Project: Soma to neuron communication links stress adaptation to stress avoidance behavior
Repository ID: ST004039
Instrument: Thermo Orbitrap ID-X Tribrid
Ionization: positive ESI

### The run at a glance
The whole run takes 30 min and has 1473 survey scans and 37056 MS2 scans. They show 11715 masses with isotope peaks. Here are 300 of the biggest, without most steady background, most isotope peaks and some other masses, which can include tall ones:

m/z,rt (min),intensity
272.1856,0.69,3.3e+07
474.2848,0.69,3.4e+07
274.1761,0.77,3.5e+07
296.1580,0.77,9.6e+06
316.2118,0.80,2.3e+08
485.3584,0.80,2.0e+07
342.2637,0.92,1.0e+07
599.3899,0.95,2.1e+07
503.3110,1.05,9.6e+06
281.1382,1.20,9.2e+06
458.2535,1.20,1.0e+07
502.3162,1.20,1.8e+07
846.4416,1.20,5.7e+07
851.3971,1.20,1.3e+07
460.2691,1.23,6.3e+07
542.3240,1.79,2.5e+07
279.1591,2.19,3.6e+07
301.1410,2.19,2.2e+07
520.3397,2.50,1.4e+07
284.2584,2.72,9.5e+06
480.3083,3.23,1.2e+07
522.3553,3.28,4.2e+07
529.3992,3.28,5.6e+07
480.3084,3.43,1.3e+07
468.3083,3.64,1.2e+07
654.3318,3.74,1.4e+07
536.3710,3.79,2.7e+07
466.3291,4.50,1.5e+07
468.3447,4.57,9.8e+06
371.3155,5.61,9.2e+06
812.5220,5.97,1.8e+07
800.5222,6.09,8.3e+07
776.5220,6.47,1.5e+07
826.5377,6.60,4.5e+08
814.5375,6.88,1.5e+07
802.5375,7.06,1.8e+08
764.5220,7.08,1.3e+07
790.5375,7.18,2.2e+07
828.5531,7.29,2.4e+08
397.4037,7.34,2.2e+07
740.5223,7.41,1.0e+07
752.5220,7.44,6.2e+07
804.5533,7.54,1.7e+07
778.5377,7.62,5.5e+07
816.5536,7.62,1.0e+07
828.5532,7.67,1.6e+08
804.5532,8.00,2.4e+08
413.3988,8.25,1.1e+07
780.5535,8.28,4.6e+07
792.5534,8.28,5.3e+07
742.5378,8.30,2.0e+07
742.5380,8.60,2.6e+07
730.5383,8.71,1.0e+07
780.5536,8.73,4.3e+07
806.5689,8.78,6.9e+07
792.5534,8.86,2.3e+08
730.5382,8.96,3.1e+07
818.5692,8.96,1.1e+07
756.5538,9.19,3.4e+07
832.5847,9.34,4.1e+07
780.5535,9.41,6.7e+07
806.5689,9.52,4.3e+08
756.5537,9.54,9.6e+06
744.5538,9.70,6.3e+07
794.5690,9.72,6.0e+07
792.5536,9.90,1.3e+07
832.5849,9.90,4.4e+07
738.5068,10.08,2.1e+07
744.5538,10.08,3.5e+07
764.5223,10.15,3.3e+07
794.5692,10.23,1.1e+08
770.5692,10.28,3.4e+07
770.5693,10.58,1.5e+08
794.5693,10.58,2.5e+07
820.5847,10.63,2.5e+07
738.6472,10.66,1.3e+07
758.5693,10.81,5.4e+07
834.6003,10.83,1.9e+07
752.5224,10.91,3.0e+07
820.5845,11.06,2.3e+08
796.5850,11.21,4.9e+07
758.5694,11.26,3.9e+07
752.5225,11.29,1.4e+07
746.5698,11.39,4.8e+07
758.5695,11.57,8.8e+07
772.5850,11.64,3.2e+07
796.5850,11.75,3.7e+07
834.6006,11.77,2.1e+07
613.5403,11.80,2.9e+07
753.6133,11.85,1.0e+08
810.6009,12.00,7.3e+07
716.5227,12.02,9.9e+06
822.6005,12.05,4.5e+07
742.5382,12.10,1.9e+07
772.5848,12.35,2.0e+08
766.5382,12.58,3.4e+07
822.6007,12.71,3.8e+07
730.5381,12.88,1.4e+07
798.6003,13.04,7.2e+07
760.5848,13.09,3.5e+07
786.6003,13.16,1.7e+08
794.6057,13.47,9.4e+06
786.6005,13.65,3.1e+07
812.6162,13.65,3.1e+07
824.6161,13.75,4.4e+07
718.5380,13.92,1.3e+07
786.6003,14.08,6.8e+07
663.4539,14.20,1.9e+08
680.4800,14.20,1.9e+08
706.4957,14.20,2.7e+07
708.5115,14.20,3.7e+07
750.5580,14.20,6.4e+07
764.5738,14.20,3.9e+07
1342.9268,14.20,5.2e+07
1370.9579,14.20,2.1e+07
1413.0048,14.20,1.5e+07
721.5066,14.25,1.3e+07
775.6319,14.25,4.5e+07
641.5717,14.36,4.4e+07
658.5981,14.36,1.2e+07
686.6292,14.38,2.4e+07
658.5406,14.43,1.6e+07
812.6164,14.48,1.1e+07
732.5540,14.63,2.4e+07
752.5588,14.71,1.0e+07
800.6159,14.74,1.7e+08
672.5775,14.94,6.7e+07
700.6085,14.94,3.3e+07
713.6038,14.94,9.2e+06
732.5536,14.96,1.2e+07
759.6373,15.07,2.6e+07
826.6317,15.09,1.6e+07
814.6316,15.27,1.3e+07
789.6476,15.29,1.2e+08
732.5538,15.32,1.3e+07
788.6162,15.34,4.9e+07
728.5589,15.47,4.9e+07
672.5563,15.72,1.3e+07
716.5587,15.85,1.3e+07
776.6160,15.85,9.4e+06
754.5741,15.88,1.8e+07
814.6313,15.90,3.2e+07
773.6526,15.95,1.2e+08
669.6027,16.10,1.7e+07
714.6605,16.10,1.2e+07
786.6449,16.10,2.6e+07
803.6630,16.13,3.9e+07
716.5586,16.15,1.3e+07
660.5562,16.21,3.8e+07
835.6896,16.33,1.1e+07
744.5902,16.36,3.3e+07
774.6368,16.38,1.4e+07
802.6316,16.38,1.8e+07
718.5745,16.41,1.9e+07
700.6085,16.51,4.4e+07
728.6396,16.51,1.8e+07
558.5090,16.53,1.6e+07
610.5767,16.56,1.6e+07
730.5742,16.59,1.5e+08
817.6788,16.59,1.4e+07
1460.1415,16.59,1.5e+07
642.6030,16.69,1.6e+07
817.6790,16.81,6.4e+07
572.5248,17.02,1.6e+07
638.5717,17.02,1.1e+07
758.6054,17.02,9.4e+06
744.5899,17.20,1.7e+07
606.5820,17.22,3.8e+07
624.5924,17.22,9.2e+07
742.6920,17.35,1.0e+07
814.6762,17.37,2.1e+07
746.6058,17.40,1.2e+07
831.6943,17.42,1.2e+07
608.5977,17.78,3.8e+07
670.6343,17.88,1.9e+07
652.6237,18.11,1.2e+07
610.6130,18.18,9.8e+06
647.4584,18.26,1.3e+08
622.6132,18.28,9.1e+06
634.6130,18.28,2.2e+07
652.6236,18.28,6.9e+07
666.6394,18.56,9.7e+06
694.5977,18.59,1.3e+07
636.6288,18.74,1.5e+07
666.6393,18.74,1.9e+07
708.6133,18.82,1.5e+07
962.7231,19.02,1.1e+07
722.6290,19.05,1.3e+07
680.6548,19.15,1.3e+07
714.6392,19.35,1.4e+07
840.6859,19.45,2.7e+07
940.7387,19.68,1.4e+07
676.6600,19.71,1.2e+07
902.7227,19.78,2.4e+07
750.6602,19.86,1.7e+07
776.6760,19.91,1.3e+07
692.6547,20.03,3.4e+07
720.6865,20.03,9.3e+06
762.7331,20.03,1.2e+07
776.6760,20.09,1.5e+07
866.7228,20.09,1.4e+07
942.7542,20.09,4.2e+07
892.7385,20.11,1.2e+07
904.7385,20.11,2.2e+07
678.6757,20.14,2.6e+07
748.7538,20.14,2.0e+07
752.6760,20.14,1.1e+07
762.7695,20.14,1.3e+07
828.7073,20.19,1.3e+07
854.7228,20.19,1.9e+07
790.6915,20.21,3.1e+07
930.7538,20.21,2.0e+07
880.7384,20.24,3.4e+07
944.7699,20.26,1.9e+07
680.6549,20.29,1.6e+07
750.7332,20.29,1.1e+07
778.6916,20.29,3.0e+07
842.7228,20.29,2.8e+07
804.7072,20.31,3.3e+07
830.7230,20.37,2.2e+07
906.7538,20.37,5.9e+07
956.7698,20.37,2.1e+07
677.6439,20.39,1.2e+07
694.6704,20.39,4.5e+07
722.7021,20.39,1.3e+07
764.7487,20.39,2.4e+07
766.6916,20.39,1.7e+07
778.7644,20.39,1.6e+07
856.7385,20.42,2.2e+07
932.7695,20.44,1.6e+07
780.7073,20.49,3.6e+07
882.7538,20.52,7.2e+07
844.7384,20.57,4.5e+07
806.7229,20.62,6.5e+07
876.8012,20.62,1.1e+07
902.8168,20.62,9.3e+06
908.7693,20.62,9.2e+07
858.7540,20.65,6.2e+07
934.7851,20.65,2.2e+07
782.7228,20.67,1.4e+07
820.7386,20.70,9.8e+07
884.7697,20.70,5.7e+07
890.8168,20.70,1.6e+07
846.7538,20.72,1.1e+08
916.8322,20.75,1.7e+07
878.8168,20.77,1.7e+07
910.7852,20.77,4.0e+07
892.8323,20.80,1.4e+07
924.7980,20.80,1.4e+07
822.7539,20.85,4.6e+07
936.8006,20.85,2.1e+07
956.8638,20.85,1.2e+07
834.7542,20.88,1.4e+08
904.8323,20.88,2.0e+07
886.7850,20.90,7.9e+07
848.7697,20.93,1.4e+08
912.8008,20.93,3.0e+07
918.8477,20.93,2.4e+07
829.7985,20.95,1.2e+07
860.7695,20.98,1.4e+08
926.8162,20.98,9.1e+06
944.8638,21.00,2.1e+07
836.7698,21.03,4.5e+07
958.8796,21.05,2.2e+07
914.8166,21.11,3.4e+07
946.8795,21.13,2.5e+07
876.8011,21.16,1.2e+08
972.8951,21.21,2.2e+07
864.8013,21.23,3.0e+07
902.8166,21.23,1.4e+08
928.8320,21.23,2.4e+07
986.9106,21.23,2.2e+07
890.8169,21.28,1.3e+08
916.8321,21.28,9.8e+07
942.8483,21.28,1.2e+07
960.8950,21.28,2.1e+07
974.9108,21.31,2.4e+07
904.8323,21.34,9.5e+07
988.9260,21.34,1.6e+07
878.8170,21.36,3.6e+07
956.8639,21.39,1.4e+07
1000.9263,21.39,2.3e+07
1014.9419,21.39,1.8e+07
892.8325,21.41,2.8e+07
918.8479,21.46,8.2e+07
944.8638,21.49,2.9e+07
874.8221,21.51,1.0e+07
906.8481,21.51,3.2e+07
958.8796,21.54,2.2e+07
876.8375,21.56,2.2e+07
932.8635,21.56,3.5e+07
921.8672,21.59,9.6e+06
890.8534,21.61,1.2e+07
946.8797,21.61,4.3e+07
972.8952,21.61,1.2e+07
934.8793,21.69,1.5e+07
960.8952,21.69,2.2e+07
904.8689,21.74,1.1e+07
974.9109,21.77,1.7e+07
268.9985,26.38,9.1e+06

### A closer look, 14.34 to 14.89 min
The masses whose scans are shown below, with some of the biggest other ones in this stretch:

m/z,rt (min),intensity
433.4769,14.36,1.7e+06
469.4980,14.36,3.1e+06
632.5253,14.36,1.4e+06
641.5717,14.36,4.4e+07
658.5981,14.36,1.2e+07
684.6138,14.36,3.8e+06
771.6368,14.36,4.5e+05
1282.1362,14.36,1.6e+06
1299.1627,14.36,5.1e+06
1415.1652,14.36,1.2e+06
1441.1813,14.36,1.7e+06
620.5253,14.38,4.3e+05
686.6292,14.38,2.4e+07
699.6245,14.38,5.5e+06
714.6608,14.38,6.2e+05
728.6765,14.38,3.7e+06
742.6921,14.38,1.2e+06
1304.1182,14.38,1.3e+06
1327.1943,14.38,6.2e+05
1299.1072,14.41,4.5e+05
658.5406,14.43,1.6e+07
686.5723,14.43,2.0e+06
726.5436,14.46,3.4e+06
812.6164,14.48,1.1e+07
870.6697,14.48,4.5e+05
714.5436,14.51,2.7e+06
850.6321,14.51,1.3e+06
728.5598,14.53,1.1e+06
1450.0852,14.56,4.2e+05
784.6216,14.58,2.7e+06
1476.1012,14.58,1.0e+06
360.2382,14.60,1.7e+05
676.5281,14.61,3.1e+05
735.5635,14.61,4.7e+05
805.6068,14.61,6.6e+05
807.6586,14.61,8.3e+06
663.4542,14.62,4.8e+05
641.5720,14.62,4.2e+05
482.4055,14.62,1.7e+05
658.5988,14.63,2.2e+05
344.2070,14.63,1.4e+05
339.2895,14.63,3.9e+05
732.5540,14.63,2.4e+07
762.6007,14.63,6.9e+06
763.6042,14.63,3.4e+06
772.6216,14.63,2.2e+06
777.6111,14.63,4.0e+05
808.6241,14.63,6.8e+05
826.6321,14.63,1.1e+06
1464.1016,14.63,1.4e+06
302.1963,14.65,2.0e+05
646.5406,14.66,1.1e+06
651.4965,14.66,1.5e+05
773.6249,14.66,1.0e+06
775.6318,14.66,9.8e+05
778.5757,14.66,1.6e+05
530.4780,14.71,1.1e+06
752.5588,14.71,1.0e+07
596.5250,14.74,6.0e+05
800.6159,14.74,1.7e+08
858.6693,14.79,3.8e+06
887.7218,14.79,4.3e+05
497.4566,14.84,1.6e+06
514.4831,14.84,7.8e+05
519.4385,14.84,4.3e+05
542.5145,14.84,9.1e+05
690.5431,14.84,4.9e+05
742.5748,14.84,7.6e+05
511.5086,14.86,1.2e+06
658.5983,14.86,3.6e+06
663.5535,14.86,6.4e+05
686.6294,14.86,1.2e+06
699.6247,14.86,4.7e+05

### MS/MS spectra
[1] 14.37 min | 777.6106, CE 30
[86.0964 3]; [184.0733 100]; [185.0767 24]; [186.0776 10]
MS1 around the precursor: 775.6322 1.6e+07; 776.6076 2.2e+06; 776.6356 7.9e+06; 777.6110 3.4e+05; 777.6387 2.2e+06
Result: Composition C42H86N2O8P+; not identified further. Another ion of the same compound would help confirm this. Estimated probability 0.93.
Annotated peaks:
- 184.0733 = C5H15NO4P+

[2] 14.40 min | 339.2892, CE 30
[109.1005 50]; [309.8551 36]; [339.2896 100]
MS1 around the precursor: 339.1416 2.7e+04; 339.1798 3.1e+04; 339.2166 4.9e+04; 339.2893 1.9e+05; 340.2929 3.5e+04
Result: Composition C21H39O3+; not identified further. This scan alone may not settle the call. Estimated probability 0.98.
Annotated peaks:
- 109.1005 = C8H13+
- 339.2896 = C21H39O3+ precursor

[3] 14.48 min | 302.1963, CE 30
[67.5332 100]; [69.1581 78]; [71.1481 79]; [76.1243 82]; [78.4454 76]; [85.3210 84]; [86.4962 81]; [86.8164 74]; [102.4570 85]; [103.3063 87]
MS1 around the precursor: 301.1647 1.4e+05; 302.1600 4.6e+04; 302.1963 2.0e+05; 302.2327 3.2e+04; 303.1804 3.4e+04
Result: Tentative composition C15H28NO5+. This scan alone may not settle the call. Much of the strong signal is not assigned to this ion.

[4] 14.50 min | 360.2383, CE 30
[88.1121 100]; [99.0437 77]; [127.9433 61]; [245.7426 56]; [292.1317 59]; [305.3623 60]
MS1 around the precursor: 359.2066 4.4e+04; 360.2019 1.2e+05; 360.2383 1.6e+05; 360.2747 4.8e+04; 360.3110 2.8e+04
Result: Composition C18H34NO6+; not identified further. Another ion of the same compound would help confirm this. Much of the strong signal is not assigned to this ion. The spectrum may be mixed.

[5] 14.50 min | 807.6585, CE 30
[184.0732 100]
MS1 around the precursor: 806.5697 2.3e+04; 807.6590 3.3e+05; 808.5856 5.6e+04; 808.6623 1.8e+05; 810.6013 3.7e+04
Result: Composition C44H92N2O8P+; not identified further. Estimated probability 1.00. Class: Glycerophospholipids.
Annotated peaks:
- 184.0732 = C5H15NO4P+

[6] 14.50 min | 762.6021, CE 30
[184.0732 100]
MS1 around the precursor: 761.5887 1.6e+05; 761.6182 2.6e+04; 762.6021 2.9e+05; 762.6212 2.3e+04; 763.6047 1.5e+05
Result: Level 3: PC 34:0 | C42H84NO8P | [M+H]+. Sum composition; the individual chains are not resolved.
Annotated peaks:
- 184.0732 = C5H15NO4P+

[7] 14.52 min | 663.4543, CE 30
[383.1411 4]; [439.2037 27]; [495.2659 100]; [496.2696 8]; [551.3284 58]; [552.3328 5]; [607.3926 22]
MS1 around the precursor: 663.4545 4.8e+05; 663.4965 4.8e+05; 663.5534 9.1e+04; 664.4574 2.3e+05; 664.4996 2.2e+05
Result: Putatively Tris(2,4-di-tert-butylphenyl)phosphate (C42H63O4P, [M+H]+): CC(C)(C)c1ccc(OP(=O)(Oc2ccc(C(C)(C)C)cc2C(C)(C)C)Oc2ccc(C(C)(C)C)cc2C(C)(C)C)c(C(C)(C)C)c1. Class: Organic phosphoric acids and derivatives.
Annotated peaks:
- 383.1411 = C22H24O4P+
- 439.2037 = C26H32O4P+
- 495.2659 = C30H40O4P+
- 551.3284 = C34H48O4P+

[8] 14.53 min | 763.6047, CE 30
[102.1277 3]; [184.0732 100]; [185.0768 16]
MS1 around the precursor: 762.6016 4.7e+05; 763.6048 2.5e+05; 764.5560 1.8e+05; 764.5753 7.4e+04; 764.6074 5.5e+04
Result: Likely the lipid PC 34:0 (C42H84NO8P, [M+H]+). What was isolated is the M+1 isotope of that ion. Estimated probability 0.89.

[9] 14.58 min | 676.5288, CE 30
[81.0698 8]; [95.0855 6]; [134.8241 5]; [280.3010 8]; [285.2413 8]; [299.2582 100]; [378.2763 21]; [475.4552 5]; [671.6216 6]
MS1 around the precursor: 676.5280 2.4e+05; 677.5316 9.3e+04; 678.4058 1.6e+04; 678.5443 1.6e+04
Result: Ion C37H75NO7P+, likely [M+H]+ of C37H74NO7P; structure open. Estimated probability 0.97. Class: Glycerophospholipids.
Annotated peaks:
- 81.0698 = C6H9+
- 95.0855 = C7H11+
- 285.2413 = C17H33O3+
- 299.2582 = C18H35O3+
- 378.2763 = C19H41NO4P+

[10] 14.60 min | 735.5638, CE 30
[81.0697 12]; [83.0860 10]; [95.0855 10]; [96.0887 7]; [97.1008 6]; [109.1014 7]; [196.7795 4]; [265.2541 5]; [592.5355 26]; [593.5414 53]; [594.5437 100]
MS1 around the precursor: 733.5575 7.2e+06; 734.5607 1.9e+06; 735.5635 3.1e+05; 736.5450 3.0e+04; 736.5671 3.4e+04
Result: Composition C39H80N2O8P+; not identified further. Another ion of the same compound would help confirm this. Estimated probability 0.94.
Annotated peaks:
- 81.0697 = C6H9+
- 83.0860 = C6H11+
- 95.0855 = C7H11+
- 97.1008 = C7H13+
- 109.1014 = C8H13+
- 594.5437 = C37H72NO4+

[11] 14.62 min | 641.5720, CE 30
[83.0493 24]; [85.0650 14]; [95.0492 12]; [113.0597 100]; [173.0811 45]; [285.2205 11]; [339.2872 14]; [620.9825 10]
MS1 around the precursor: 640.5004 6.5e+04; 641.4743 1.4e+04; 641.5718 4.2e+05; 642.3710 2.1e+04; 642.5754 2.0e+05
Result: Tentative composition C39H77O6+. Estimated probability 0.61.
Annotated peaks:
- 83.0493 = C5H7O+
- 85.0650 = C5H9O+
- 95.0492 = C6H7O+
- 113.0597 = C6H9O2+
- 173.0811 = C8H13O4+
- 285.2205 = C20H29O+

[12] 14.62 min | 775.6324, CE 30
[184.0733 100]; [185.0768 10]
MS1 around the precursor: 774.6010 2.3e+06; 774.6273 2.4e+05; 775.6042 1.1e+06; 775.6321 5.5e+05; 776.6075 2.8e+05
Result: Likely the lipid SM 38:1;O3 (C43H88N2O7P, [M]+). Estimated probability 0.85. The spectrum may be mixed.
Annotated peaks:
- 184.0733 = C5H15NO4P+

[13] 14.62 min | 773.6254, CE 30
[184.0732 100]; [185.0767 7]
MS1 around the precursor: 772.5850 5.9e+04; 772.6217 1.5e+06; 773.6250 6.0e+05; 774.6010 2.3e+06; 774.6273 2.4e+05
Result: Likely the lipid PC O-36:2 (C44H86NO7P, [M+H]+). What was isolated is the M+1 isotope of that ion. Estimated probability 0.88.

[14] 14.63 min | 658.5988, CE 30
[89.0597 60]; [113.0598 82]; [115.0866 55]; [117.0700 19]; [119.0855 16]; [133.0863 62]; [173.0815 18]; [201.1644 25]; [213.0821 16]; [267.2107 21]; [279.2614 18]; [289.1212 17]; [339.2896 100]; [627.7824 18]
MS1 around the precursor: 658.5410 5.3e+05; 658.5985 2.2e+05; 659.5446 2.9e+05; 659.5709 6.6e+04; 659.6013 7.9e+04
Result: Small ions: 173.0815 C9H9N4+, 119.0855 C9H11+, 117.0700 C9H9+, 115.0866 C5H11N2O+, 113.0598 C6H9O2+, 89.0597 C4H9O2+. Commonly read as 89.0597 (polyethylene glycol unit), though other structures fit. The spectrum may be mixed.

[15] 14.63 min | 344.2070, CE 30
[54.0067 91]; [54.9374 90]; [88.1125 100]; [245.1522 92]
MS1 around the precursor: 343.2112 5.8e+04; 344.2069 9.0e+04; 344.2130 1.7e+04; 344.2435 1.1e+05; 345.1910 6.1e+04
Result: Tentative composition C17H30NO6+. Another ion of the same compound would help confirm this. Estimated probability 0.58. The spectrum may be mixed.
Annotated peaks:
- 88.1125 = C5H14N+
- 245.1522 = C16H21O2+

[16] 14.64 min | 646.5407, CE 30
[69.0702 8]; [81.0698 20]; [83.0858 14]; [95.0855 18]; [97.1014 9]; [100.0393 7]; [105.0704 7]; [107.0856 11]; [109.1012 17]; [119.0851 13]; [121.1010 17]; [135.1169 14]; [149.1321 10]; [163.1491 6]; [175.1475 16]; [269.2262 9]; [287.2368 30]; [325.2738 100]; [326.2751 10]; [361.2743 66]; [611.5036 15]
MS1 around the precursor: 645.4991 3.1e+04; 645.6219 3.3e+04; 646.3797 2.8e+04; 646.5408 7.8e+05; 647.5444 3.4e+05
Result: Fragments are those of a diacylglycerol. Mass fits DG 17:1_20:4, C40H68O5, as [M+NH4]+.
Annotated peaks:
- 69.0702 = C5H9+
- 81.0698 = C6H9+
- 83.0858 = C6H11+
- 95.0855 = C7H11+
- 97.1014 = C7H13+
- 100.0393 = C4H6NO2+
- 105.0704 = C8H9+
- 107.0856 = C8H11+
- 109.1012 = C8H13+
- 119.0851 = C9H11+
- 121.1010 = C9H13+
- 135.1169 = C10H15+
- 149.1321 = C11H17+
- 175.1475 = C13H19+
- 269.2262 = C20H29+
- 287.2368 = C20H31O+
- 325.2738 = C20H37O3+
- 611.5036 = C40H67O4+ (loss of H2O + NH3)

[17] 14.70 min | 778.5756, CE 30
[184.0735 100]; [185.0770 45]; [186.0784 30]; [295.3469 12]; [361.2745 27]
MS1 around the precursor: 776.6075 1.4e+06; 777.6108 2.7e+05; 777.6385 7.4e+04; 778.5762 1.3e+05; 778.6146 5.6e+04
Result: Level 4: C45H81NO7P+.
Annotated peaks:
- 184.0735 = C5H15NO4P+

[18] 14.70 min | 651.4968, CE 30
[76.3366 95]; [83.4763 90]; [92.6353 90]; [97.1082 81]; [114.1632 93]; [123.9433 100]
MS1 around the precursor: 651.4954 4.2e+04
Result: Appears at about the same time as scan 16, and together they fit one molecule, C40H68O5, as [M+NH4]+ there and [M+Na]+ here. The ion is then C40H68NaO5+.

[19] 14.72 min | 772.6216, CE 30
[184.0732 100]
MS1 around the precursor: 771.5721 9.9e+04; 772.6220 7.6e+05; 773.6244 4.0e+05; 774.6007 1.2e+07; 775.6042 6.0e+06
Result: Ion C44H87NO7P+, likely [M+H]+ of C44H86NO7P; structure open. Estimated probability 0.89. Class: Glycerophospholipids.
Annotated peaks:
- 184.0732 = C5H15NO4P+

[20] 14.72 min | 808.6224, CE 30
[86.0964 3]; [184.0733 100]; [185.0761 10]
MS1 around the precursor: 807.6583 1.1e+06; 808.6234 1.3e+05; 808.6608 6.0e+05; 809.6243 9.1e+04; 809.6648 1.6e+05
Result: Tentative composition C47H87NO7P+. The spectrum may be mixed.
Annotated peaks:
- 184.0733 = C5H15NO4P+

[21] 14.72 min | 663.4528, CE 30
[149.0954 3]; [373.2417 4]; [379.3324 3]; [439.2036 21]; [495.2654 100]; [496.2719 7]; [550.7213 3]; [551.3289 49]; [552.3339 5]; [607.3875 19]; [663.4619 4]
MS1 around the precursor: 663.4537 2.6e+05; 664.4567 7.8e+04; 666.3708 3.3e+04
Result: Likely Tris(2,4-di-tert-butylphenyl)phosphate, CC(C)(C)c1ccc(OP(=O)(Oc2ccc(C(C)(C)C)cc2C(C)(C)C)Oc2ccc(C(C)(C)C)cc2C(C)(C)C)c(C(C)(C)C)c1 (C42H63O4P, [M+H]+). Estimated probability 0.82. Class: Organic phosphoric acids and derivatives.
Structure candidates for C42H63O4P [M+H]+, most likely first:
- 0.82 Tris(2,4-di-tert-butylphenyl)phosphate, CC(C)(C)c1ccc(OP(=O)(Oc2ccc(C(C)(C)C)cc2C(C)(C)C)Oc2ccc(C(C)(C)C)cc2C(C)(C)C)c(C(C)(C)C)c1
- 0.18 none of these
Annotated peaks:
- 439.2036 = C26H32O4P+
- 495.2654 = C30H40O4P+
- 551.3289 = C34H48O4P+

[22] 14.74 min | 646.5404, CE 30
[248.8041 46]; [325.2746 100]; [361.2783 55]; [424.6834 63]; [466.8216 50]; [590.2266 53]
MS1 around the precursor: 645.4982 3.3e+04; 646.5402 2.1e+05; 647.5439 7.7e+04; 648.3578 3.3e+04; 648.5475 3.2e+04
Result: Tentative composition C40H72NO5+. Much of the strong signal is not assigned to this ion.

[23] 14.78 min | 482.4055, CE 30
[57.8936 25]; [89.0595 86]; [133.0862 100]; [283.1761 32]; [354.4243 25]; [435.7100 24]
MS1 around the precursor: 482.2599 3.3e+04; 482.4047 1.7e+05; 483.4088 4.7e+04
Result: Ion C25H56NO7+, likely [M+NH4]+ of C25H52O7; structure open. Estimated probability 0.96. Class: Organooxygen compounds.

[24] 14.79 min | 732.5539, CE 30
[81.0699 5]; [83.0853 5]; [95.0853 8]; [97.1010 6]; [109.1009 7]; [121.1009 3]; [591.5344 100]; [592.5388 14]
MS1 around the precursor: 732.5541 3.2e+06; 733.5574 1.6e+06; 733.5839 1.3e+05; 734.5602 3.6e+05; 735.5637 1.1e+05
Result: PE 35:1, C40H78NO8P, [M+H]+; phosphatidylethanolamine by its class-specific fragments.
Annotated peaks:
- 81.0699 = C6H9+
- 83.0853 = C6H11+
- 95.0853 = C7H11+
- 97.1010 = C7H13+
- 109.1009 = C8H13+
- 591.5344 = C38H71O4+

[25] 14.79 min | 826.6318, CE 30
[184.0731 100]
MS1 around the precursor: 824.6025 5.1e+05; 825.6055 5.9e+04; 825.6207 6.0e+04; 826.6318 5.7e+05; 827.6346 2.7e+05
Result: Ion C47H89NO8P+, likely [M+H]+ of C47H88NO8P; structure open. Estimated probability 0.99. Class: Glycerophospholipids.
Annotated peaks:
- 184.0731 = C5H15NO4P+

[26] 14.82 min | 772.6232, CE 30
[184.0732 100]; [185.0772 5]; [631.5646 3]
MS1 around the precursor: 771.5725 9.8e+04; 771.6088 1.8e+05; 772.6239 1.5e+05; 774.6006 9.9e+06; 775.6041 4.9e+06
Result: [M+H]+ of PC O-36:2, C44H86NO7P (rule-based lipid annotation).
Annotated peaks:
- 184.0732 = C5H15NO4P+

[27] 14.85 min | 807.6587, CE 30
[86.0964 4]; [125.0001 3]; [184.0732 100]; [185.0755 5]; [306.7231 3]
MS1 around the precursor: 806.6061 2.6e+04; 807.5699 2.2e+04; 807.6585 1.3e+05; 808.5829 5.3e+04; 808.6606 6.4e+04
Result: Composition C44H92N2O8P+; not identified further. Estimated probability 1.00. Class: Glycerophospholipids.
Annotated peaks:
- 86.0964 = C5H12N+
- 184.0732 = C5H15NO4P+

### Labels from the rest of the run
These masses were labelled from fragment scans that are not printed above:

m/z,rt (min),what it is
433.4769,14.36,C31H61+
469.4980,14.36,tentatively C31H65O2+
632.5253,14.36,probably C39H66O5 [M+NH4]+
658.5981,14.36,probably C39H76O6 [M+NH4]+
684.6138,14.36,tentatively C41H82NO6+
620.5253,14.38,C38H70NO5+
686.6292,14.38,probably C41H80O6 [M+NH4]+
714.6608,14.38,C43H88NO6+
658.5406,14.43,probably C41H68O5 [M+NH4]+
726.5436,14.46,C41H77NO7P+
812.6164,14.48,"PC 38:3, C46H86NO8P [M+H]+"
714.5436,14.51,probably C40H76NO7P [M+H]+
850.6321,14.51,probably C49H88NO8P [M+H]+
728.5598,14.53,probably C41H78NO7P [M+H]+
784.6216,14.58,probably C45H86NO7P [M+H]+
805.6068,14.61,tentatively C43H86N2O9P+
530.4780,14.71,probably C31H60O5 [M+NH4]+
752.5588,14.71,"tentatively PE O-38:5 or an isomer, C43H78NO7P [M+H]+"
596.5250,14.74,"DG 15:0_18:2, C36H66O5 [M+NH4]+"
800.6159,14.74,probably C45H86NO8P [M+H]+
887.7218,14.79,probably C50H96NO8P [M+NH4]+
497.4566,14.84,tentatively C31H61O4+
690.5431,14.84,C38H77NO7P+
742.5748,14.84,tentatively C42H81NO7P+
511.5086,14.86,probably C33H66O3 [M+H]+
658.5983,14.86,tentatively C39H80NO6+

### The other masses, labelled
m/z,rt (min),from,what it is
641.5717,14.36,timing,probably [M+H]+ of the molecule that gives 658.5981 (C39H76O6)
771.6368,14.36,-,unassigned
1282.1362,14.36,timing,probably [2M+H]+ of the molecule that gives 658.5981 (C39H76O6)
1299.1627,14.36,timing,probably [2M+NH4]+ of the molecule that gives 658.5981 (C39H76O6)
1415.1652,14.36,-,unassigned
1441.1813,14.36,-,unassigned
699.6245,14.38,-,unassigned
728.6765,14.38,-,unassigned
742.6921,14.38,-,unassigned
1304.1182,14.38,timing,probably [2M+Na]+ of the molecule that gives 658.5981 (C39H76O6)
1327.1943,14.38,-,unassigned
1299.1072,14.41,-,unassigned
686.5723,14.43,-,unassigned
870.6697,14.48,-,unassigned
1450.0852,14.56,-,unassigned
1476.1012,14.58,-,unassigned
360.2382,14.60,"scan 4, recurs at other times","probably C18H34NO6+ (the spectrum may be mixed) (perhaps background, or a peak's tail)"
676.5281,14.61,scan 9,probably C37H74NO7P [M+H]+
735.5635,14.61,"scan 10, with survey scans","probably an isotope peak of 732.5540, and not the ion that its scan alone suggests"
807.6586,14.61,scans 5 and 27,C44H92N2O8P+
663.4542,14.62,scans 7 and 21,"putatively Tris(2,4-di-tert-butylphenyl)phosphate, C42H63O4P [M+H]+, usually a lab contaminant"
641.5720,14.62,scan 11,tentatively C39H77O6+
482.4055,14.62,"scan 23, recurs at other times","probably C25H52O7 [M+NH4]+ (perhaps background, or a peak's tail)"
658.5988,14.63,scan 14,unassigned
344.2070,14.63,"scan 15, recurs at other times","tentatively C17H30NO6+ (the spectrum may be mixed) (perhaps background, or a peak's tail)"
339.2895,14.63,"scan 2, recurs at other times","probably C21H39O3+ (perhaps background, or a peak's tail)"
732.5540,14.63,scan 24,"PE 35:1, C40H78NO8P [M+H]+"
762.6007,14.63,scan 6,"PC 34:0, C42H84NO8P [M+H]+"
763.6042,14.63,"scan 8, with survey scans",probably an isotope peak of 762.6007
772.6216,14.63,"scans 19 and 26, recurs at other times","PC O-36:2, C44H86NO7P [M+H]+ (perhaps background, or a peak's tail)"
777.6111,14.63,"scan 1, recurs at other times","probably C42H86N2O8P+ (perhaps background, or a peak's tail)"
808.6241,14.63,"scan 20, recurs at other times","tentatively C47H87NO7P+ (the spectrum may be mixed) (perhaps background, or a peak's tail)"
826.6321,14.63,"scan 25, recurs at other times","probably C47H88NO8P [M+H]+ (perhaps background, or a peak's tail)"
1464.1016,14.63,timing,probably [2M+H]+ of the molecule that gives 732.5540 (PE 35:1)
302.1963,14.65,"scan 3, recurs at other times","tentatively C15H28NO5+ (the spectrum may be mixed) (perhaps background, or a peak's tail)"
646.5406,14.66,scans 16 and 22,"DG 17:1_20:4, C40H68O5 [M+NH4]+"
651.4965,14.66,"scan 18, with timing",probably [M+Na]+ of the molecule that gives 646.5406 (DG 17:1_20:4)
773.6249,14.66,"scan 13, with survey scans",probably an isotope peak of 772.6216
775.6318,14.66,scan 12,"likely SM 38:1;O3, C43H88N2O7P [M]+ (the spectrum may be mixed)"
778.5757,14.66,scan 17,C45H81NO7P+
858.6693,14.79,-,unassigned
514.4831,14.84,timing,probably [M+NH4]+ of the molecule that gives 497.4566 (tentatively C31H60O4)
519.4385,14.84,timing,probably [M+Na]+ of the molecule that gives 497.4566 (tentatively C31H60O4)
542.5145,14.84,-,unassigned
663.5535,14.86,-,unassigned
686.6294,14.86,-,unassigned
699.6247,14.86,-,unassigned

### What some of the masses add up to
- At 14.36 min, 5 masses probably come from one molecule, C39H76O6: 658.5981 [M+NH4]+, 641.5717 [M+H]+, 1282.1362 [2M+H]+, 1304.1182 [2M+Na]+ and 1299.1627 [2M+NH4]+.
- At 14.63 min, 2 masses probably come from one molecule, PE 35:1 (C40H78NO8P): 732.5540 [M+H]+ and 1464.1016 [2M+H]+.
- At 14.66 min, 2 masses probably come from one molecule, DG 17:1_20:4 (C40H68O5): 646.5406 [M+NH4]+ and 651.4965 [M+Na]+.
- At 14.84 min, 3 masses probably come from one molecule, C31H60O4: 497.4566 [M+H]+, 519.4385 [M+Na]+ and 514.4831 [M+NH4]+.